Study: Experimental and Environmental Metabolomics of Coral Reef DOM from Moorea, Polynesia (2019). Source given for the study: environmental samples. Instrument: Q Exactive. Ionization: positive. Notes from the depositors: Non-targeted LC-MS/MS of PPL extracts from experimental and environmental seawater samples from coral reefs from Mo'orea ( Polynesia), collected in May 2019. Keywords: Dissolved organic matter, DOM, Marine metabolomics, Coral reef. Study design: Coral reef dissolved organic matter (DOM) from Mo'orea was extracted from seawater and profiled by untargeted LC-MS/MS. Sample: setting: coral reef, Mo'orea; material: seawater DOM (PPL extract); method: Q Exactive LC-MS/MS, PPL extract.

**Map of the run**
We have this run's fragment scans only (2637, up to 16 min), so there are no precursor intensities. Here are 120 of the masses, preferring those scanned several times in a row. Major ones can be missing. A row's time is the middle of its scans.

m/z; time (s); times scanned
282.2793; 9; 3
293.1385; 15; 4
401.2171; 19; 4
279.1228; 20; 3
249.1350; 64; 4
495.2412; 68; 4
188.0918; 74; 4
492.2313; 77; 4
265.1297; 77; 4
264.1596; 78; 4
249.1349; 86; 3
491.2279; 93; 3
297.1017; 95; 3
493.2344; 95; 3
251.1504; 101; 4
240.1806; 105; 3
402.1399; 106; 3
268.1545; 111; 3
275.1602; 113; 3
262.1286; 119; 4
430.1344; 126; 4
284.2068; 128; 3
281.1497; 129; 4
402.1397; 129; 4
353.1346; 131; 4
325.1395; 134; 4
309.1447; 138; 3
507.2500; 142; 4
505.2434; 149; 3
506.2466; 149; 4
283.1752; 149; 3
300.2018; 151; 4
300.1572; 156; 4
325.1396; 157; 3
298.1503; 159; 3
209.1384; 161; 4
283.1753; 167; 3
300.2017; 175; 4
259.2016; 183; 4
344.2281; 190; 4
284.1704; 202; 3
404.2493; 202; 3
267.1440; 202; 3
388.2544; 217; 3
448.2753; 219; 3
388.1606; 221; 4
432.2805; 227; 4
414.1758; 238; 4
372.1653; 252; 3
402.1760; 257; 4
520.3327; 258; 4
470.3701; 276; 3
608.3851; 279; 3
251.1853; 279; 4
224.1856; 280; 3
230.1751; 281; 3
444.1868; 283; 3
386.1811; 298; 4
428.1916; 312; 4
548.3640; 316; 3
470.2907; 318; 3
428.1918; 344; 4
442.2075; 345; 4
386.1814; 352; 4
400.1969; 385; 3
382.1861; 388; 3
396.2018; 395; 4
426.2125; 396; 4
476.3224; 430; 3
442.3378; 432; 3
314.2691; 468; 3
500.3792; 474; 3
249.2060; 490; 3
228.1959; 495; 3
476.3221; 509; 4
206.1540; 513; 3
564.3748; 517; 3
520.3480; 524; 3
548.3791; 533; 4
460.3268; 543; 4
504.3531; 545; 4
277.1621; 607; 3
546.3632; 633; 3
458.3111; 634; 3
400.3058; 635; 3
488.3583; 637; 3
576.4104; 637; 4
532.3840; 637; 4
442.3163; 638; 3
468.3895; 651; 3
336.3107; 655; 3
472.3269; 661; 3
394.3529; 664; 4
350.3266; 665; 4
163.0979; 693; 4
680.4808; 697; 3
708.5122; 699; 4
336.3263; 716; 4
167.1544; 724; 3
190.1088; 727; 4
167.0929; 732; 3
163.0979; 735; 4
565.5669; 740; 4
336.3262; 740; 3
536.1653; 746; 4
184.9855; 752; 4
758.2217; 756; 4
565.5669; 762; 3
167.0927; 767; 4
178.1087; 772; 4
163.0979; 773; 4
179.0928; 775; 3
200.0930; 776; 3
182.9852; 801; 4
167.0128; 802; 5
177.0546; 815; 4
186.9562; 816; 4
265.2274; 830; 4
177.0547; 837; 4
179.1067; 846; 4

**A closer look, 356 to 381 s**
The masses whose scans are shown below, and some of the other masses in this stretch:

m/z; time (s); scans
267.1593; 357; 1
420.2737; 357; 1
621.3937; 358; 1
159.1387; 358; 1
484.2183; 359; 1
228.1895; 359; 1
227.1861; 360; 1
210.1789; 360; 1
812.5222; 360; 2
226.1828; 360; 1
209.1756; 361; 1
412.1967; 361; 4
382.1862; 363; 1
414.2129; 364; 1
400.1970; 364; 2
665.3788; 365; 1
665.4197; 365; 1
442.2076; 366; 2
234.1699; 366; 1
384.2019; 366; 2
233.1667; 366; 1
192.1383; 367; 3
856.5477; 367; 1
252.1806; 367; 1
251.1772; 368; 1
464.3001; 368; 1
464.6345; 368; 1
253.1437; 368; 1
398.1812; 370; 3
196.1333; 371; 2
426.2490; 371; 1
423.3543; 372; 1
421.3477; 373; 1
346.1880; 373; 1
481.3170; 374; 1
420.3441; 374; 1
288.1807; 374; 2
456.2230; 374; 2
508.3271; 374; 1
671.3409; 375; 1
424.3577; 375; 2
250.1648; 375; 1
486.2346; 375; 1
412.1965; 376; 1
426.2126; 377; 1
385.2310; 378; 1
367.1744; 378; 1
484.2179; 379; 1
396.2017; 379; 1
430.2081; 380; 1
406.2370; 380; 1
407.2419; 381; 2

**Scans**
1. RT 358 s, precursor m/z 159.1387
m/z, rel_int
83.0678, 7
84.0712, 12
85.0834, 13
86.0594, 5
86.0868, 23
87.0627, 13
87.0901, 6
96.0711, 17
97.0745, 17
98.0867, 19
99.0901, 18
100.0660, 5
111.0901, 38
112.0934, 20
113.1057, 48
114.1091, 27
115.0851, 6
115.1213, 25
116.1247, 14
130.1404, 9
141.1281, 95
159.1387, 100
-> Precursor loses H2O to 141.1281. Small ions: 141.1281 C9H17O+.

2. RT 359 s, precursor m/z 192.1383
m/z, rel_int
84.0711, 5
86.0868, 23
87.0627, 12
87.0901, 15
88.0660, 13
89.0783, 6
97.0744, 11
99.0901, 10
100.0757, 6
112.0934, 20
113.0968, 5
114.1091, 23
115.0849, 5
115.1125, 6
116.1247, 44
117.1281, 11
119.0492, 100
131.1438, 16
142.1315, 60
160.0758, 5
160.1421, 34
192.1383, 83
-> Composition C12H18NO+; not identified further. Some main peaks are unassigned, so the spectrum may be mixed.

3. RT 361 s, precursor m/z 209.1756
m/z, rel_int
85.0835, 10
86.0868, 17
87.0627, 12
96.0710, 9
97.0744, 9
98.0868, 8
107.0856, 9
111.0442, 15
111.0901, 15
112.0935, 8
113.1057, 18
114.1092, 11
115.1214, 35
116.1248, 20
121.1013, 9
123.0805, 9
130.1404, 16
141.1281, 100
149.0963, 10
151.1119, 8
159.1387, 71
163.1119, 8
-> No confident match or formula.

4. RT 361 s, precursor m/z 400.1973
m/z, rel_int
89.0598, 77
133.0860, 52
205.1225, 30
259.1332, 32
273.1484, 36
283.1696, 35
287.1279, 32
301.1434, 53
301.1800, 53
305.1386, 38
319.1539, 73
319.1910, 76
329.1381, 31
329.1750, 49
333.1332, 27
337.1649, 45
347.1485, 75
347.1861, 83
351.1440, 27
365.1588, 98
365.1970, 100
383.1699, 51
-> Likely formula C19H26O8 ([M+NH4]+, ion C19H30NO8+).
Peak formulas, by exact mass: 89.0598 = C4H9O2+; 133.0860 = C6H13O3+; 205.1225 = C13H17O2+; 259.1332 = C16H19O3+; 273.1484 = C17H21O3+; 287.1279 = C17H19O4+; 301.1434 = C18H21O4+; 305.1386 = C17H21O5+; 319.1539 = C18H23O5+; 329.1381 = C19H21O5+; 333.1332 = C18H21O6+; 337.1649 = C18H25O6+ (CH5NO2 lost); 347.1485 = C19H23O6+ (2 H2O + NH3 lost); 351.1440 = C18H23O7+; 365.1588 = C19H25O7+ (H2O + NH3 lost); 383.1699 = C19H27O8+ (NH3 lost)

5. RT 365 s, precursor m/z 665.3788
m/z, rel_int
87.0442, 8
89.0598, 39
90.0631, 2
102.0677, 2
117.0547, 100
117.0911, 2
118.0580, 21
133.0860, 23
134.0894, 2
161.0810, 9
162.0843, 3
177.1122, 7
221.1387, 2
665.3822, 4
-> Small ions: 161.0810 C7H13O4+, 133.0860 C6H13O3+, 117.0547 C5H9O3+, 89.0598 C4H9O2+, 87.0442 C4H7O2+.

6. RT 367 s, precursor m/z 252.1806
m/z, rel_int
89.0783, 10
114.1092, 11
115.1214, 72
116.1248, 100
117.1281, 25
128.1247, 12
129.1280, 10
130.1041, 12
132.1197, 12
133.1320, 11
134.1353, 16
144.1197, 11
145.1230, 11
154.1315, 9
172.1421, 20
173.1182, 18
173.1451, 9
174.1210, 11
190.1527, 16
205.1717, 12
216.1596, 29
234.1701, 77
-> Composition C11H26NO5+; not identified further. A better scan would help confirm this. Some main peaks are unassigned, so the spectrum may be mixed.

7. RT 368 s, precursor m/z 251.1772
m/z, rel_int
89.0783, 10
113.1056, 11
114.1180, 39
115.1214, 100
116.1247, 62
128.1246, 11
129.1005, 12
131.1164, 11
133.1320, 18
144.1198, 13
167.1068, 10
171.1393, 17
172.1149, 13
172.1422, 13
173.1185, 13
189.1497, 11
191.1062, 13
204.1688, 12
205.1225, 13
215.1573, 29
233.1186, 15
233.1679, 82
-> No confident match or formula.

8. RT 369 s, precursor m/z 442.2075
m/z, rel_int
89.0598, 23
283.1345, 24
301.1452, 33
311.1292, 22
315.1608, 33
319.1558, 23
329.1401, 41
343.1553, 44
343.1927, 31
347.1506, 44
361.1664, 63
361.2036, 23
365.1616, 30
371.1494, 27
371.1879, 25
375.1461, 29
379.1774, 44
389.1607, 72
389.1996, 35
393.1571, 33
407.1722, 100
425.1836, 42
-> Likely formula C21H28O9 ([M+NH4]+, ion C21H32NO9+).

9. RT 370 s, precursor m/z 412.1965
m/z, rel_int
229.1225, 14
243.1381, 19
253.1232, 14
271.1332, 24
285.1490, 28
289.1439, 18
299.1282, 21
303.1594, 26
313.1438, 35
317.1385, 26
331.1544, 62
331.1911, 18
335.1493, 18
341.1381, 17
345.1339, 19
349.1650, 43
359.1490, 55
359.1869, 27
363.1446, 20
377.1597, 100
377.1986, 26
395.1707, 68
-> Likely formula C20H26O8 ([M+NH4]+, ion C20H30NO8+).
Peak formulas, by exact mass: 229.1225 = C15H17O2+; 243.1381 = C16H19O2+; 253.1232 = C17H17O2+; 271.1332 = C17H19O3+; 285.1490 = C18H21O3+; 289.1439 = C17H21O4+; 299.1282 = C18H19O4+; 303.1594 = C18H23O4+; 313.1438 = C19H21O4+; 317.1385 = C18H21O5+; 331.1544 = C19H23O5+; 335.1493 = C18H23O6+ (C2H7NO2 lost); 341.1381 = C20H21O5+; 345.1339 = C19H21O6+; 349.1650 = C19H25O6+ (CH5NO2 lost); 359.1490 = C20H23O6+ (2 H2O + NH3 lost); 363.1446 = C19H23O7+; 377.1597 = C20H25O7+ (H2O + NH3 lost); 395.1707 = C20H27O8+ (NH3 lost)

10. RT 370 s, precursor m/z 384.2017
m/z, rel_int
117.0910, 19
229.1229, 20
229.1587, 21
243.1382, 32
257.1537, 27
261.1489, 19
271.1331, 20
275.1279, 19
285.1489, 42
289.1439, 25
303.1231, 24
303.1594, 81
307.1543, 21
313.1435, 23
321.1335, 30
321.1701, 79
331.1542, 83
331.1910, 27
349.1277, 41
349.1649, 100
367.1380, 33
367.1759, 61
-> Likely formula C19H26O7 ([M+NH4]+, ion C19H30NO7+).
Peak formulas, by exact mass: 117.0910 = C6H13O2+; 229.1587 = C16H21O+; 243.1382 = C16H19O2+; 257.1537 = C17H21O2+; 261.1489 = C16H21O3+; 271.1331 = C17H19O3+; 275.1279 = C16H19O4+; 285.1489 = C18H21O3+; 289.1439 = C17H21O4+; 303.1231 = C17H19O5+; 303.1594 = C18H23O4+; 307.1543 = C17H23O5+ (C2H7NO2 lost); 313.1435 = C19H21O4+; 321.1335 = C17H21O6+; 321.1701 = C18H25O5+ (CH5NO2 lost); 331.1542 = C19H23O5+ (2 H2O + NH3 lost); 349.1649 = C19H25O6+ (H2O + NH3 lost); 367.1759 = C19H27O7+ (NH3 lost)

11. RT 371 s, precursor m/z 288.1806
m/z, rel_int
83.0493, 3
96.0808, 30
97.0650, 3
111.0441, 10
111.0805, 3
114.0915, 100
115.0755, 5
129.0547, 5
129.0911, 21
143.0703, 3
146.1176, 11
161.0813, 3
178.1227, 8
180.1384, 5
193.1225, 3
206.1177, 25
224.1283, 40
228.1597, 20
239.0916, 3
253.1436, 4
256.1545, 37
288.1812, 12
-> Composition C14H26NO5+; not identified further. Likely class: Fatty Acyls.
Peak formulas, by exact mass: 96.0808 = C6H10N+; 111.0441 = C6H7O2+; 114.0915 = C6H12NO+; 115.0755 = C6H11O2+; 129.0547 = C6H9O3+; 129.0911 = C7H13O2+; 146.1176 = C7H16NO2+; 178.1227 = C11H16NO+; 180.1384 = C11H18NO+; 206.1177 = C12H16NO2+; 224.1283 = C12H18NO3+; 228.1597 = C12H22NO3+ (C2H4O2 lost); 256.1545 = C13H22NO4+ (CH4O lost); 288.1812 = precursor

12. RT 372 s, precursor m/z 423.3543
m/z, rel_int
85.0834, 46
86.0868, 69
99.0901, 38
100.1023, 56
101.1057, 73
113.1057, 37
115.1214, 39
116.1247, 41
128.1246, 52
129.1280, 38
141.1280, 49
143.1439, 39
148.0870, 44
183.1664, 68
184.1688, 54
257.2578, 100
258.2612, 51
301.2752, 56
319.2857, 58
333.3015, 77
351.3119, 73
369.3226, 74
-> Precursor loses 3 H2O to 369.3226. Small ions: 148.0870 C8H10N3+, 141.1280 C9H17O+, 129.1280 C8H17O+.

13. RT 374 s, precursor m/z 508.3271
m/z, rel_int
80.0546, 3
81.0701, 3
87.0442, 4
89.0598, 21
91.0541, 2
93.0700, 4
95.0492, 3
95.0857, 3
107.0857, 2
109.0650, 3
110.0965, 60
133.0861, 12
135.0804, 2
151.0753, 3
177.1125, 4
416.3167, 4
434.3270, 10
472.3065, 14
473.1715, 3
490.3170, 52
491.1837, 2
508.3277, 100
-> Composition C28H46NO7+; not identified further.
Peak formulas, by exact mass: 81.0701 = C6H9+; 87.0442 = C4H7O2+; 93.0700 = C7H9+; 95.0492 = C6H7O+; 95.0857 = C7H11+; 109.0650 = C7H9O+; 110.0965 = C7H12N+; 151.0753 = C9H11O2+; 416.3167 = C26H42NO3+ (C2H4O4 lost); 434.3270 = C26H44NO4+ (C2H2O3 lost); 472.3065 = C28H42NO5+ (2 H2O lost); 490.3170 = C28H44NO6+ (H2O lost); 508.3277 = precursor

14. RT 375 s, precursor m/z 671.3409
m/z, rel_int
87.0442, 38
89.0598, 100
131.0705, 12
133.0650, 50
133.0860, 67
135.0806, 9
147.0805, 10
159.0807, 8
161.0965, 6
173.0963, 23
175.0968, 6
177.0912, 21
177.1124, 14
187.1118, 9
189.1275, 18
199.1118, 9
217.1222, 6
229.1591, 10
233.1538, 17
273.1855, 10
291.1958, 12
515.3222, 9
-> Formula candidates: C30H56O14P+, score 0.38; C37H51O11+, score 0.25; C35H52NaO11+, score 0.13. Small ions: 135.0806 C9H11O+, 133.0860 C6H13O3+, 131.0705 C6H11O3+, 89.0598 C4H9O2+, 87.0442 C4H7O2+.

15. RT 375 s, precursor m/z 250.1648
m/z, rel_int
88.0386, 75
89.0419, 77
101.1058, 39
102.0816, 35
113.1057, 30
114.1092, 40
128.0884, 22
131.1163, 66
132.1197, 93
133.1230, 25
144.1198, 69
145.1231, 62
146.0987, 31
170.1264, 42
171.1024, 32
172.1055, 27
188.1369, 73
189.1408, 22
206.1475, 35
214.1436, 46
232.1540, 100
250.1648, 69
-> Best ion formula, uncertain: C11H24NO5+. Some main peaks are unassigned, so the spectrum may be mixed.

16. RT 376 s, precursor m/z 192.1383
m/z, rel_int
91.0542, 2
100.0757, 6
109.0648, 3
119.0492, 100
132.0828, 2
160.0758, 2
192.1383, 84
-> Composition C12H18NO+; not identified further.
Peak formulas, by exact mass: 100.0757 = C5H10NO+ (C7H8 lost); 119.0492 = C8H7O+ (C4H11N lost); 192.1383 = precursor

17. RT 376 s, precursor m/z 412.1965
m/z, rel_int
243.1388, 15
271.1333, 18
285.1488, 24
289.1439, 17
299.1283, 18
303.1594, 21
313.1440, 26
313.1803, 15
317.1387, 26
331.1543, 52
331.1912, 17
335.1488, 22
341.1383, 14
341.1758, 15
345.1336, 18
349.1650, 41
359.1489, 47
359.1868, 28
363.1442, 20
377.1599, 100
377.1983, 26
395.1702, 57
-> Likely formula C20H26O8 ([M+NH4]+, ion C20H30NO8+).
Peak formulas, by exact mass: 243.1388 = C16H19O2+; 271.1333 = C17H19O3+; 285.1488 = C18H21O3+; 289.1439 = C17H21O4+; 299.1283 = C18H19O4+; 303.1594 = C18H23O4+; 313.1440 = C19H21O4+; 317.1387 = C18H21O5+; 331.1543 = C19H23O5+; 335.1488 = C18H23O6+ (C2H7NO2 lost); 341.1383 = C20H21O5+; 345.1336 = C19H21O6+; 349.1650 = C19H25O6+ (CH5NO2 lost); 359.1489 = C20H23O6+ (2 H2O + NH3 lost); 363.1442 = C19H23O7+; 377.1599 = C20H25O7+ (H2O + NH3 lost); 395.1702 = C20H27O8+ (NH3 lost)

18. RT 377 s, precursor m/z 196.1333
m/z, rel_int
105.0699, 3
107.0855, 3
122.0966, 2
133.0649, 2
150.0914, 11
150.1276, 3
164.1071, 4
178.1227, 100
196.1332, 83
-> Composition C11H18NO2+; not identified further.
Peak formulas, by exact mass: 150.0914 = C9H12NO+ (C2H6O lost); 178.1227 = C11H16NO+ (H2O lost); 196.1332 = precursor

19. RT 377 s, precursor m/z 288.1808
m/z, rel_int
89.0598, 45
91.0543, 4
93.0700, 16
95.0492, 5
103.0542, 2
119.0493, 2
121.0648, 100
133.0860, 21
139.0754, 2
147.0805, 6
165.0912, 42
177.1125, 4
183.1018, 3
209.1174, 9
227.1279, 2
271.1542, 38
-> [M+NH4]+ of C14H22O5, probably 2-[2-[2-(2-phenoxyethoxy)ethoxy]ethoxy]ethanol, OCCOCCOCCOCCOc1ccccc1. Likely class: Phenol ethers.
Peak formulas, by exact mass: 89.0598 = C4H9O2+ (*CCOCCO); 93.0700 = C7H9+; 95.0492 = C6H7O+ (*Oc1ccccc1); 121.0648 = C8H9O+ (*CCOc1ccccc1); 133.0860 = C6H13O3+ (*CCOCCOCCO); 147.0805 = C10H11O+; 209.1174 = C12H17O3+ (*CCOCCOCCOc1ccccc1); 271.1542 = C14H23O5+ (NH3 lost)
Possible structures for C14H22O5 [M+NH4]+ (probability): 2-[2-[2-(2-phenoxyethoxy)ethoxy]ethoxy]ethanol, OCCOCCOCCOCCOc1ccccc1: 0.75; something else: 0.25

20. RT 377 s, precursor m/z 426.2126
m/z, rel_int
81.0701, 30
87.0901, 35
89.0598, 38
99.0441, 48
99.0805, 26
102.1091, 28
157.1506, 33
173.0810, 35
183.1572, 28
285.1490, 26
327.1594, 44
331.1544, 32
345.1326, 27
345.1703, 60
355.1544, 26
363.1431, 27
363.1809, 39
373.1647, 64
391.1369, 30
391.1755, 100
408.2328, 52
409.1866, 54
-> Composition C21H32NO8+; not identified further.
Peak formulas, by exact mass: 81.0701 = C6H9+; 89.0598 = C4H9O2+; 99.0441 = C5H7O2+; 99.0805 = C6H11O+; 173.0810 = C8H13O4+; 285.1490 = C18H21O3+; 327.1594 = C20H23O4+; 331.1544 = C19H23O5+; 345.1326 = C19H21O6+; 345.1703 = C20H25O5+; 355.1544 = C21H23O5+; 363.1431 = C19H23O7+; 363.1809 = C20H27O6+ (CH5NO2 lost); 373.1647 = C21H25O6+ (2 H2O + NH3 lost); 391.1755 = C21H27O7+ (H2O + NH3 lost); 409.1866 = C21H29O8+ (NH3 lost)

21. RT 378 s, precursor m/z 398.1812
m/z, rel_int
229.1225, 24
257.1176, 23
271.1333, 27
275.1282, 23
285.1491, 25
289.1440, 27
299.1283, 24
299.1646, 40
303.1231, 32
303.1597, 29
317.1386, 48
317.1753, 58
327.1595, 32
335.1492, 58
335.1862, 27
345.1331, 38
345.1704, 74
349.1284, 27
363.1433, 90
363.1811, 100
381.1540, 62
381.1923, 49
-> Likely formula C19H24O8 ([M+NH4]+, ion C19H28NO8+).
Peak formulas, by exact mass: 229.1225 = C15H17O2+; 257.1176 = C16H17O3+; 271.1333 = C17H19O3+; 275.1282 = C16H19O4+; 285.1491 = C18H21O3+; 289.1440 = C17H21O4+; 299.1283 = C18H19O4+; 303.1231 = C17H19O5+; 303.1597 = C18H23O4+ (CH5NO4 lost); 317.1386 = C18H21O5+; 335.1492 = C18H23O6+ (CH5NO2 lost); 345.1331 = C19H21O6+ (2 H2O + NH3 lost); 349.1284 = C18H21O7+; 363.1433 = C19H23O7+ (H2O + NH3 lost); 381.1540 = C19H25O8+ (NH3 lost)

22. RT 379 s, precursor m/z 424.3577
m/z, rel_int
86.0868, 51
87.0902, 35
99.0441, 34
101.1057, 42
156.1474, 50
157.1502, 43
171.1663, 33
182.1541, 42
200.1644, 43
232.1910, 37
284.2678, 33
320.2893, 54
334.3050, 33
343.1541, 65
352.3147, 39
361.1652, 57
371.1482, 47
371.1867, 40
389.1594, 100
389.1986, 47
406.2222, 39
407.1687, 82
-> Small ions: 99.0441 C5H7O2+.

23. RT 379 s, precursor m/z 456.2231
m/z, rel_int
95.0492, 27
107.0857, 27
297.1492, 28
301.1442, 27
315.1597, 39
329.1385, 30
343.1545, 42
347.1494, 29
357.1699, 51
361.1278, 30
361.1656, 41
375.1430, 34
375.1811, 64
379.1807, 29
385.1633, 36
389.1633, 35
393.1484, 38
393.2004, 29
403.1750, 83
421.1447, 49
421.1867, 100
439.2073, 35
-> Composition C22H34NO9+; not identified further.
Peak formulas, by exact mass: 95.0492 = C6H7O+; 107.0857 = C8H11+; 297.1492 = C19H21O3+; 315.1597 = C19H23O4+; 329.1385 = C19H21O5+; 343.1545 = C20H23O5+; 347.1494 = C19H23O6+; 357.1699 = C21H25O5+; 361.1278 = C19H21O7+; 361.1656 = C20H25O6+; 375.1430 = C20H23O7+; 375.1811 = C21H27O6+; 403.1750 = C22H27O7+ (2 H2O + NH3 lost); 421.1867 = C22H29O8+ (H2O + NH3 lost)

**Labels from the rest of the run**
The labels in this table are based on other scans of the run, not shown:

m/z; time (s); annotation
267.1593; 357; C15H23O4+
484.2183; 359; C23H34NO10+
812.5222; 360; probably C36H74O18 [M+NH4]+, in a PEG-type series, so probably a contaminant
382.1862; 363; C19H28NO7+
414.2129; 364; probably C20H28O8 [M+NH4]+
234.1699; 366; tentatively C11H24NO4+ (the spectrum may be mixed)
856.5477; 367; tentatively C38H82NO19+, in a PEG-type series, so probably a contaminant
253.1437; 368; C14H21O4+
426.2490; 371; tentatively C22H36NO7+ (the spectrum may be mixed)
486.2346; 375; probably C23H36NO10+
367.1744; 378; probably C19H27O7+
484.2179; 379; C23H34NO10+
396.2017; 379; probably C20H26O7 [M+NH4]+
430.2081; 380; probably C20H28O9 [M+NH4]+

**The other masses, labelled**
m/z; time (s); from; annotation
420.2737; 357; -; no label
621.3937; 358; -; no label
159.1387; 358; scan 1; no label
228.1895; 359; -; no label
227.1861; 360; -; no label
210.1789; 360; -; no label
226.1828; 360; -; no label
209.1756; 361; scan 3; no label
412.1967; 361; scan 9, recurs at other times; probably C20H26O8 [M+NH4]+ (perhaps background, or a peak's tail)
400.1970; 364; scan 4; probably C19H26O8 [M+NH4]+
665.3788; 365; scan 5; no label
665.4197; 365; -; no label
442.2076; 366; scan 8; probably C21H28O9 [M+NH4]+
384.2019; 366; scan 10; probably C19H26O7 [M+NH4]+
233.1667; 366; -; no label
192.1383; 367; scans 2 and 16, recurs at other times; probably C12H18NO+ (the spectrum may be mixed) (perhaps background, or a peak's tail)
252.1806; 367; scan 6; probably C11H26NO5+ (the spectrum may be mixed)
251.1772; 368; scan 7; no label
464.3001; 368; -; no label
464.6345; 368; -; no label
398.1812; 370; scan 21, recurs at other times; probably C19H24O8 [M+NH4]+ (perhaps background, or a peak's tail)
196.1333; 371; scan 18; C11H18NO2+
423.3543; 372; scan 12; no label
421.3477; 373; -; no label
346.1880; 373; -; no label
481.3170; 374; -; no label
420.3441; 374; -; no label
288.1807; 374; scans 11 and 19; likely 2-[2-[2-(2-phenoxyethoxy)ethoxy]ethoxy]ethanol, C14H22O5 [M+NH4]+, usually a lab contaminant
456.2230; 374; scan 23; C22H34NO9+
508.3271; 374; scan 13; C28H46NO7+
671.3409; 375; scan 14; no label
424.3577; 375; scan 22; no label
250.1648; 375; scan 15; tentatively C11H24NO5+ (the spectrum may be mixed)
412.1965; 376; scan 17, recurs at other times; probably C20H26O8 [M+NH4]+ (perhaps background, or a peak's tail)
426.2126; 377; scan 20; C21H32NO8+
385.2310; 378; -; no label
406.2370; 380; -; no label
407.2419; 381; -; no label